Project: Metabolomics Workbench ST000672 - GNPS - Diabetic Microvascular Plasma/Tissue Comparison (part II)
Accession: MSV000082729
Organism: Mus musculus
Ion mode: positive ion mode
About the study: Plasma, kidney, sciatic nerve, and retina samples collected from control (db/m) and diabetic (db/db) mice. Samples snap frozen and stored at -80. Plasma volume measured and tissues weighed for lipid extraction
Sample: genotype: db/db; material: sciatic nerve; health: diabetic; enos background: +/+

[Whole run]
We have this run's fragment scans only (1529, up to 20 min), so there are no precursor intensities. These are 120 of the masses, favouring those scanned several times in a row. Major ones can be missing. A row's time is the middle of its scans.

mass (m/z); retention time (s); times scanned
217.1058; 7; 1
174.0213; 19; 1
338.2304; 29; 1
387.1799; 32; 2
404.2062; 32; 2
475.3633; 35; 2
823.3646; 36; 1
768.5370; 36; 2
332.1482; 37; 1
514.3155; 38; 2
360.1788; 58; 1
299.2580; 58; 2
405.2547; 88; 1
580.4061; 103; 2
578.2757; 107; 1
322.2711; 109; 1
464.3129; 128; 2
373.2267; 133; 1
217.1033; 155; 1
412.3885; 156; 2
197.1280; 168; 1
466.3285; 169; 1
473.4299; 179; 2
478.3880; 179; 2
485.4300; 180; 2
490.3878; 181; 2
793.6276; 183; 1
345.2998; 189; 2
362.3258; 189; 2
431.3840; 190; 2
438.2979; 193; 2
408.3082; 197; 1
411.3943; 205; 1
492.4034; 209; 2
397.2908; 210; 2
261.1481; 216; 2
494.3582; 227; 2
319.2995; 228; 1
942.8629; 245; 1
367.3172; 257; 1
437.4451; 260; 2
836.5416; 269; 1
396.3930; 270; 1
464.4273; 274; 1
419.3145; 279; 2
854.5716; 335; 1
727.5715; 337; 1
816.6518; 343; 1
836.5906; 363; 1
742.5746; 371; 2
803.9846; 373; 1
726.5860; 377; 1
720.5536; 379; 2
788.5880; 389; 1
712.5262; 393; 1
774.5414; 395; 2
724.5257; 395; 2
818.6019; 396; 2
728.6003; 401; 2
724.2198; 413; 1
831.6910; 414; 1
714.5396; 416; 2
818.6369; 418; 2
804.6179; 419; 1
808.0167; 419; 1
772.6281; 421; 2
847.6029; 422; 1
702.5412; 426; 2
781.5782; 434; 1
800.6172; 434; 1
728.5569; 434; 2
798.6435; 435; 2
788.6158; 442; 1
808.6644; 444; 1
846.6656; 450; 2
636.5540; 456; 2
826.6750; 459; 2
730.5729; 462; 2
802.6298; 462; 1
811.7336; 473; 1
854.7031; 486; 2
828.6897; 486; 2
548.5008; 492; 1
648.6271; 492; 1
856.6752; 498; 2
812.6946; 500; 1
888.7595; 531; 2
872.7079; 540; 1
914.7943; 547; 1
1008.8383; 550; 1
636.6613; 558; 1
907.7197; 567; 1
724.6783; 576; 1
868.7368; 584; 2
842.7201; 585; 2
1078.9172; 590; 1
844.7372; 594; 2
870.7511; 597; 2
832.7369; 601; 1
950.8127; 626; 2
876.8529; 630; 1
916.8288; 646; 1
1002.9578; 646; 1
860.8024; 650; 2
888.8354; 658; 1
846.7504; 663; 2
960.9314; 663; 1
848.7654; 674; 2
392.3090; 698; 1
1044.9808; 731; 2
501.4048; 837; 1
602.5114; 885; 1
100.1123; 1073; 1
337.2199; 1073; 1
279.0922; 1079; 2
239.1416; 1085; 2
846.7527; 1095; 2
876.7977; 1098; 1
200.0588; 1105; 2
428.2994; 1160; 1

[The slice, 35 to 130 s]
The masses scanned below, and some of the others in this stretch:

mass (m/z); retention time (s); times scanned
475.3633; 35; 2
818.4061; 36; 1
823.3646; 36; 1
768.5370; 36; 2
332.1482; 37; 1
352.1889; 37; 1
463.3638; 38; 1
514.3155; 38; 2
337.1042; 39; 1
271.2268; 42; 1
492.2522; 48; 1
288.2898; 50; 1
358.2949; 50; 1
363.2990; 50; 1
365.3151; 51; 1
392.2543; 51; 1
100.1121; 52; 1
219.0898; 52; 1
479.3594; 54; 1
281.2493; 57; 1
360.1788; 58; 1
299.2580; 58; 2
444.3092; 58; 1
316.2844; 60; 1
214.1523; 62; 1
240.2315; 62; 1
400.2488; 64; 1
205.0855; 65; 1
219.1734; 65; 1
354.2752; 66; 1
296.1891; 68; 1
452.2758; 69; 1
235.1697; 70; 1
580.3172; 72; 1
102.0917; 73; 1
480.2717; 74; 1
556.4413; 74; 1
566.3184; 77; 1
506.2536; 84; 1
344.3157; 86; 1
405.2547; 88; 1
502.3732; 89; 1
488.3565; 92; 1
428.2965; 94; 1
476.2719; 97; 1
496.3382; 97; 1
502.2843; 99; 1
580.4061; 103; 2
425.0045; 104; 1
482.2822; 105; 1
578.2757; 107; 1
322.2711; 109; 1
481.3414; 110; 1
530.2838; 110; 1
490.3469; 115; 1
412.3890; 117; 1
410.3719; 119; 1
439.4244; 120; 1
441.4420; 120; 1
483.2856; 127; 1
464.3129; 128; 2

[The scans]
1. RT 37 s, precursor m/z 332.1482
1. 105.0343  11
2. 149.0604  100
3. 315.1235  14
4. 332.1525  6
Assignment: Likely Diethylene glycol dibenzoate, O=C(OCCOCCOC(=O)c1ccccc1)c1ccccc1 (C18H18O5, [M+NH4]+).
Assigned peaks: 332.1525 precursor; 315.1235 C18H19O5+ loss of NH3; 149.0604 C9H9O2+ (*CCOC(=O)c1ccccc1); 105.0343 C7H5O+ benzoyl
Structure candidates for C18H18O5 [M+NH4]+, most likely first: Diethylene glycol dibenzoate, O=C(OCCOCCOC(=O)c1ccccc1)c1ccccc1 87%; something else 13%

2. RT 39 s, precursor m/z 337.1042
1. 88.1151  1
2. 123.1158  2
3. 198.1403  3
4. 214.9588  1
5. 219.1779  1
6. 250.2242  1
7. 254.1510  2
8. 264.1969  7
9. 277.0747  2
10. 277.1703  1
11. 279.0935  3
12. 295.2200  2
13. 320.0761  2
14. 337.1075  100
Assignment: Appears at about the same time as scan 1, and together they fit one molecule, C18H18O5, as [M+NH4]+ there and [M+Na]+ here. The ion is then C18H18NaO5+.

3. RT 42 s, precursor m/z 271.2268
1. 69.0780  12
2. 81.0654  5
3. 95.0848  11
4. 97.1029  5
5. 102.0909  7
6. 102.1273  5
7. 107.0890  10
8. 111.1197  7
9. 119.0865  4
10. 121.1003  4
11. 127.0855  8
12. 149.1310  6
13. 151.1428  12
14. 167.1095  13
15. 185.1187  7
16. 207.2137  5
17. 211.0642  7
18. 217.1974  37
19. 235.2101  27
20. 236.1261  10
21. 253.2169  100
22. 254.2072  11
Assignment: Likely formula C16H30O3 ([M+H]+, ion C16H31O3+).

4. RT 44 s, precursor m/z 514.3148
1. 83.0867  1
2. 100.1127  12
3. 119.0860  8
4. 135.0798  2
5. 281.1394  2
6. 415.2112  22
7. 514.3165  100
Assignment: Ranked ion formulas (unconfirmed): C30H44NO6+ 0.66. Under C30H44NO6+: assigned ions: 415.2112 C24H31O6+, 281.1394 C15H21O5+, 135.0798 C9H11O+, 119.0860 C9H11+, 100.1127 C6H14N+, 83.0867 C6H11+.

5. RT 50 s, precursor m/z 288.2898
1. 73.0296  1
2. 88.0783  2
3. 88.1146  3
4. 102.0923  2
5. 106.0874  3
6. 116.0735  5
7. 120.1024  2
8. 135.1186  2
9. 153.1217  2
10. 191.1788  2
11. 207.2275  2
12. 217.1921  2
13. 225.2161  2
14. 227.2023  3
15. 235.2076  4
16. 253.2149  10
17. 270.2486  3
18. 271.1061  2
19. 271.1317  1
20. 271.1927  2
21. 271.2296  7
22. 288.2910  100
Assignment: By mass alone: 120.1024 C5H14NO2+, 106.0874 C4H12NO2+, 102.0923 C5H12NO+, 73.0296 C3H5O2+.

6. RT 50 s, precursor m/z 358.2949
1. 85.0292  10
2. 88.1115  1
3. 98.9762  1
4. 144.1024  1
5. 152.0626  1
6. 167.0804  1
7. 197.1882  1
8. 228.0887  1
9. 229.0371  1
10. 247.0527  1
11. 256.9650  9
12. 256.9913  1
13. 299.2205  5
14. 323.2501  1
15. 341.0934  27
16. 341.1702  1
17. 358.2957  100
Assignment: Ion formula C20H40NO4+; adduct and structure open.

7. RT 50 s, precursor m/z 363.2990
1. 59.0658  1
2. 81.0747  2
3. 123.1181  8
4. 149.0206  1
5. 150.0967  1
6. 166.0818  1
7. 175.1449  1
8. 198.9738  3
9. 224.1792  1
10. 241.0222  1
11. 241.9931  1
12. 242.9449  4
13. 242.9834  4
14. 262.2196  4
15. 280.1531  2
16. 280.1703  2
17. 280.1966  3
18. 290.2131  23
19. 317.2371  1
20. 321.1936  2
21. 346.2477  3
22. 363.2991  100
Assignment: Tentative composition C22H39N2O2+.
Assigned peaks: 363.2991 precursor; 290.2131 C18H28NO2+ loss of C4H11N; 123.1181 C9H15+
Structure candidates for C22H38N2O2 [M+H]+, most likely first: CC(C)(C)NC(=O)C1CCC2C3CCC4CC(O)CCN4C3CCC12C 15%; CCOC(=O)C(CCN(CC)CC)(CCN(CC)CC)c1ccccc1 6%; something else 79%

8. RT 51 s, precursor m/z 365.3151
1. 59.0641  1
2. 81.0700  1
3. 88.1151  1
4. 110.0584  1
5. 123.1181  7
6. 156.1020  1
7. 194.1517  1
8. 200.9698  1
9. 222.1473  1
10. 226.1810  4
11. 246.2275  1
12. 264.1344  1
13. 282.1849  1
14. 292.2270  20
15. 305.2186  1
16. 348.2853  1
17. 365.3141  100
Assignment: Ranked ion formulas (unconfirmed): C22H41N2O2+ 0.92. The first would be C22H40N2O2 as [M+H]+. Under C22H41N2O2+: peaks explained: 292.2270 C18H30NO2+, 226.1810 C13H24NO2+, 123.1181 C9H15+.

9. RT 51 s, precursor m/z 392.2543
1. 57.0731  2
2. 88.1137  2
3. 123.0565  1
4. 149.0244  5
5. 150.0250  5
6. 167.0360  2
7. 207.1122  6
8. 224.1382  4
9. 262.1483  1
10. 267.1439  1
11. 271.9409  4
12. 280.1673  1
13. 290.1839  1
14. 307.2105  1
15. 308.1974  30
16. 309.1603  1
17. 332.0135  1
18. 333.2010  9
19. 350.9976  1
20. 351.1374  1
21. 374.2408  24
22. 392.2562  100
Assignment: Ion formula C21H34N3O4+; adduct and structure open. A better scan would help confirm this.

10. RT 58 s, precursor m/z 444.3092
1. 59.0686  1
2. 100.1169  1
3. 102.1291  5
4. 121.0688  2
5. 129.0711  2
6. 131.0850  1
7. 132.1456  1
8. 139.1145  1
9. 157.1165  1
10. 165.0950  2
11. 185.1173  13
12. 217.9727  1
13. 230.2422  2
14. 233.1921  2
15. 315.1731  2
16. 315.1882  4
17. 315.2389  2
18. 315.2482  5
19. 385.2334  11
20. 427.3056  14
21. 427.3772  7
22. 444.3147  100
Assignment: Tentative composition C27H42NO4+.

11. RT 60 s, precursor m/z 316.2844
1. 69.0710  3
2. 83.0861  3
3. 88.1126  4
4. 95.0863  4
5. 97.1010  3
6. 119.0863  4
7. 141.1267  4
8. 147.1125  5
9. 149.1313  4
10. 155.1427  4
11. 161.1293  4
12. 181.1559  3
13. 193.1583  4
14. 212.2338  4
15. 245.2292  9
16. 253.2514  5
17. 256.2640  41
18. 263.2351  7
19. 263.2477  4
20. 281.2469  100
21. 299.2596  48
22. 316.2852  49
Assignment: Ion formula C18H38NO3+; adduct and structure open.
Assigned peaks: 316.2852 precursor; 299.2596 C18H35O3+ loss of NH3; 281.2469 C18H33O2+ loss of H2O + NH3; 256.2640 C16H34NO+ loss of C2H4O2; 95.0863 C7H11+

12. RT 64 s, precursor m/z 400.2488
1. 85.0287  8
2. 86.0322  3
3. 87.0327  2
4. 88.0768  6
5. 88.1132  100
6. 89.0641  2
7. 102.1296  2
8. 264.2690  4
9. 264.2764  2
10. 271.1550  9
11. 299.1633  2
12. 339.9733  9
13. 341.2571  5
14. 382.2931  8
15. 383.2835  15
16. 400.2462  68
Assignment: By mass alone: 88.1132 C5H14N+, 88.0768 C4H10NO+, 85.0287 C4H5O2+. Ranked ion formulas (unconfirmed): C21H38NO4S+ 0.09.

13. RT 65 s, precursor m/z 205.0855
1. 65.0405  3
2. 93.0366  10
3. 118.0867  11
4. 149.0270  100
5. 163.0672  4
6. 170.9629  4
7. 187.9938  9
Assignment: Ion formula C12H13O3+; adduct and structure open. A better scan would help confirm this.

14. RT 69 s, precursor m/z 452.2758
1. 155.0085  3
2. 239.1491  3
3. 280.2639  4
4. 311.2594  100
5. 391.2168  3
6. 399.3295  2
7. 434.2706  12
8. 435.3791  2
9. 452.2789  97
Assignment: Level 3: LPE 16:1 | C21H42NO7P | [M+H]+. Double-bond position and branching are not determined.
Assigned peaks: 452.2789 precursor; 311.2594 C19H35O3+ loss of C2H8NO4P; 280.2639 C18H34NO+ loss of C3H9O6P

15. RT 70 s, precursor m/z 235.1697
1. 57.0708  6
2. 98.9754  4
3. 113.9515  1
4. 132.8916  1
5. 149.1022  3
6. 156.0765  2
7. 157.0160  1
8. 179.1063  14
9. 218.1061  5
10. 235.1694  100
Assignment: Likely 3,5-Ditert-butyl-4-hydroxybenzaldehyde, CC(C)(C)c1cc(C=O)cc(C(C)(C)C)c1O (C15H22O2, [M+H]+).
Assigned peaks: 235.1694 precursor; 179.1063 C11H15O2+ (*c1cc(C=O)cc(C(C)(C)C)c1O); 57.0708 C4H9+ (*C(C)(C)C)
Structure candidates for C15H22O2 [M+H]+, most likely first: 3,5-Ditert-butyl-4-hydroxybenzaldehyde, CC(C)(C)c1cc(C=O)cc(C(C)(C)C)c1O 84%; 3,5-Di-tert-butylsalicylaldehyde, CC(C)(C)c1cc(C=O)c(O)c(C(C)(C)C)c1 6%; something else 10%

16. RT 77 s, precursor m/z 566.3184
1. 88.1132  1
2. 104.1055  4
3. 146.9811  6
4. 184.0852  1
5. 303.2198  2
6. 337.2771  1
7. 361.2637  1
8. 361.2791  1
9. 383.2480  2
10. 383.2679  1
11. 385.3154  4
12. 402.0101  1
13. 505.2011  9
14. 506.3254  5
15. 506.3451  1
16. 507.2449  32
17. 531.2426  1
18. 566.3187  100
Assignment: Ion formula C28H50NNaO7P+; adduct and structure open. Another ion of the same compound would help confirm this.

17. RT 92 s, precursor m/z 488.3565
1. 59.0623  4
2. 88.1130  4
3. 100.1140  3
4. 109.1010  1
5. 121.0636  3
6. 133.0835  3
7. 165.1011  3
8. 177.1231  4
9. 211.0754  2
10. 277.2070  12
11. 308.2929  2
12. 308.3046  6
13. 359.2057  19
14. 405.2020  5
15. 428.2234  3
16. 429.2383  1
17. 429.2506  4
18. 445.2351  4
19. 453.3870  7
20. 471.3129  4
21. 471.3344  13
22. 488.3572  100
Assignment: Mass differences fit NH3 to 471.3344. By mass alone: 109.1010 C8H13+, 88.1130 C5H14N+.

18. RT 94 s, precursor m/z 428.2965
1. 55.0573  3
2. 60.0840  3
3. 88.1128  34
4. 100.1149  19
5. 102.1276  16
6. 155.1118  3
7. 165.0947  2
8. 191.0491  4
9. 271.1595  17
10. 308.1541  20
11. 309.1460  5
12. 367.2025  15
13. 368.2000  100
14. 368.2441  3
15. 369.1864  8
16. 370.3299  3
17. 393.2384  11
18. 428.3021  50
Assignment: By mass alone: 102.1276 C6H16N+, 88.1128 C5H14N+.

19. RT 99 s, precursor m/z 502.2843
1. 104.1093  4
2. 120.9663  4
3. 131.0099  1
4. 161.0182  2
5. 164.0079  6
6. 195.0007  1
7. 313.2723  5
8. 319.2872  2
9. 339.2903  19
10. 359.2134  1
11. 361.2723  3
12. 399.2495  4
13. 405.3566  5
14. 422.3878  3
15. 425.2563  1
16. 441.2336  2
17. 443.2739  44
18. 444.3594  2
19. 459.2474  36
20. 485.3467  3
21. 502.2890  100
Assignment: Ion formula C23H46NNaO7P+; adduct and structure open.
Assigned peaks: 502.2890 precursor; 459.2474 C21H41NaO7P+ loss of C2H5N; 361.2723 C21H38NaO3+ loss of C2H8NO4P; 339.2903 C21H39O3+ loss of C2H7NNaO4P; 313.2723 C19H37O3+ loss of C4H9NNaO4P; 164.0079 C2H8NNaO4P+

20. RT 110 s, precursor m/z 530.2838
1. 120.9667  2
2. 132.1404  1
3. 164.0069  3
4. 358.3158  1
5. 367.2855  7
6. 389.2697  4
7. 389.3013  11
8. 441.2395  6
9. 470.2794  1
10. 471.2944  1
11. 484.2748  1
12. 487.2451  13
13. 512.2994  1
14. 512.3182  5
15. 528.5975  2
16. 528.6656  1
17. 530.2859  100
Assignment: Likely formula C24H46NO8P ([M+Na]+, ion C24H46NNaO8P+).
Assigned peaks: 530.2859 precursor; 487.2451 C22H41NaO8P+ loss of C2H5N; 389.3013 C23H42NaO3+ loss of CH4NO5P; 367.2855 C22H39O4+ loss of C2H7NNaO4P

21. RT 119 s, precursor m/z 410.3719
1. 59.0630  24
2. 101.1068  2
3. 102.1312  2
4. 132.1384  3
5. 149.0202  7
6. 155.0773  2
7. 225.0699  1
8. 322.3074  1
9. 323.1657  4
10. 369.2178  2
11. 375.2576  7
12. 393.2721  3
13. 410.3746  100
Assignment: By mass alone: 132.1384 C7H18NO+, 101.1068 C5H13N2+.

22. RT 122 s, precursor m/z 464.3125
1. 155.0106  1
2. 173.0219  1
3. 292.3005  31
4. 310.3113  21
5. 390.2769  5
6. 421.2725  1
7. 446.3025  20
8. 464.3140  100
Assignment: Lipid LPE O-18:2 (C23H46NO6P, [M+H]+); chains and positions are not fixed.
Assigned peaks: 464.3140 precursor; 446.3025 C23H45NO5P+ loss of H2O; 390.2769 C20H41NO4P+ loss of C3H6O2; 310.3113 C20H40NO+ loss of C3H7O5P; 292.3005 C20H38N+ loss of C3H9O6P

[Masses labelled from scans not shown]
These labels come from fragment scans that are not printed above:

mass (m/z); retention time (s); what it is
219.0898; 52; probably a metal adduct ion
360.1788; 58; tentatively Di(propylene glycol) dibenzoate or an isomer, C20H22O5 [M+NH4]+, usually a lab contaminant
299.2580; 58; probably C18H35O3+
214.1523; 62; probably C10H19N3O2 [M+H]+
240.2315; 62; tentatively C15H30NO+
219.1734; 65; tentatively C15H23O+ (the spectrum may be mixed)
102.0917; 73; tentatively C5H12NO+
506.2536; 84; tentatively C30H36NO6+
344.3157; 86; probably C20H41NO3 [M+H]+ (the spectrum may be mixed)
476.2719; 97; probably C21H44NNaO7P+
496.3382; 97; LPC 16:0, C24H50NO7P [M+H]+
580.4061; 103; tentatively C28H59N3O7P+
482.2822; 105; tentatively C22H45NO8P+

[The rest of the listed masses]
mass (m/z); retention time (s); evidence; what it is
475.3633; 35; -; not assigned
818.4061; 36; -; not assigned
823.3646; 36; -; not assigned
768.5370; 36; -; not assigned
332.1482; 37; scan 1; likely Diethylene glycol dibenzoate, C18H18O5 [M+NH4]+, usually a lab contaminant
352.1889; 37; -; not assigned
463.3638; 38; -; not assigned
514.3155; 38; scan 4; not assigned
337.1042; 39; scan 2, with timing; probably [M+Na]+ of the molecule that gives 332.1482 (likely Diethylene glycol dibenzoate), usually a lab contaminant
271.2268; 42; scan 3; probably C16H30O3 [M+H]+
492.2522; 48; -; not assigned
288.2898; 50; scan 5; not assigned
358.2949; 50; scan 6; probably C20H40NO4+
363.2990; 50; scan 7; tentatively C22H39N2O2+
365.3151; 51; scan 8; not assigned
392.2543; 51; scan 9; probably C21H34N3O4+
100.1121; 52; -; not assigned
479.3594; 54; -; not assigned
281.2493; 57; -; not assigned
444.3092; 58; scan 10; tentatively C27H42NO4+
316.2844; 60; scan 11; C18H38NO3+
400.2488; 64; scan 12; not assigned
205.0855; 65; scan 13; probably C12H13O3+
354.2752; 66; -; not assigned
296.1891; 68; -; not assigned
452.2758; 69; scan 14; LPE 16:1, C21H42NO7P [M+H]+
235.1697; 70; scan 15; likely 3,5-Ditert-butyl-4-hydroxybenzaldehyde, C15H22O2 [M+H]+, usually a lab contaminant
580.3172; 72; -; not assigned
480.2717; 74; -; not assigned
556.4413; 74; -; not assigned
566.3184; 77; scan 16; probably C28H50NNaO7P+
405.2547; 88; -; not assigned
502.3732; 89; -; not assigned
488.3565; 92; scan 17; not assigned
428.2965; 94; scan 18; not assigned
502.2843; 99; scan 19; C23H46NNaO7P+
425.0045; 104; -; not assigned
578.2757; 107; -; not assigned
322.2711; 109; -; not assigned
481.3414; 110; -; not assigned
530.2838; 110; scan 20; probably C24H46NO8P [M+Na]+
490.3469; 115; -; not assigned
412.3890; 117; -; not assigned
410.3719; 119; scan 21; not assigned
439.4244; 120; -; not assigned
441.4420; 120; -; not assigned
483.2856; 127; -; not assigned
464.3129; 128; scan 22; LPE O-18:2, C23H46NO6P [M+H]+

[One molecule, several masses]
- At 37 s, 2 masses probably come from one molecule, likely Diethylene glycol dibenzoate (C18H18O5), usually a lab contaminant: 332.1482 [M+NH4]+ and 337.1042 [M+Na]+.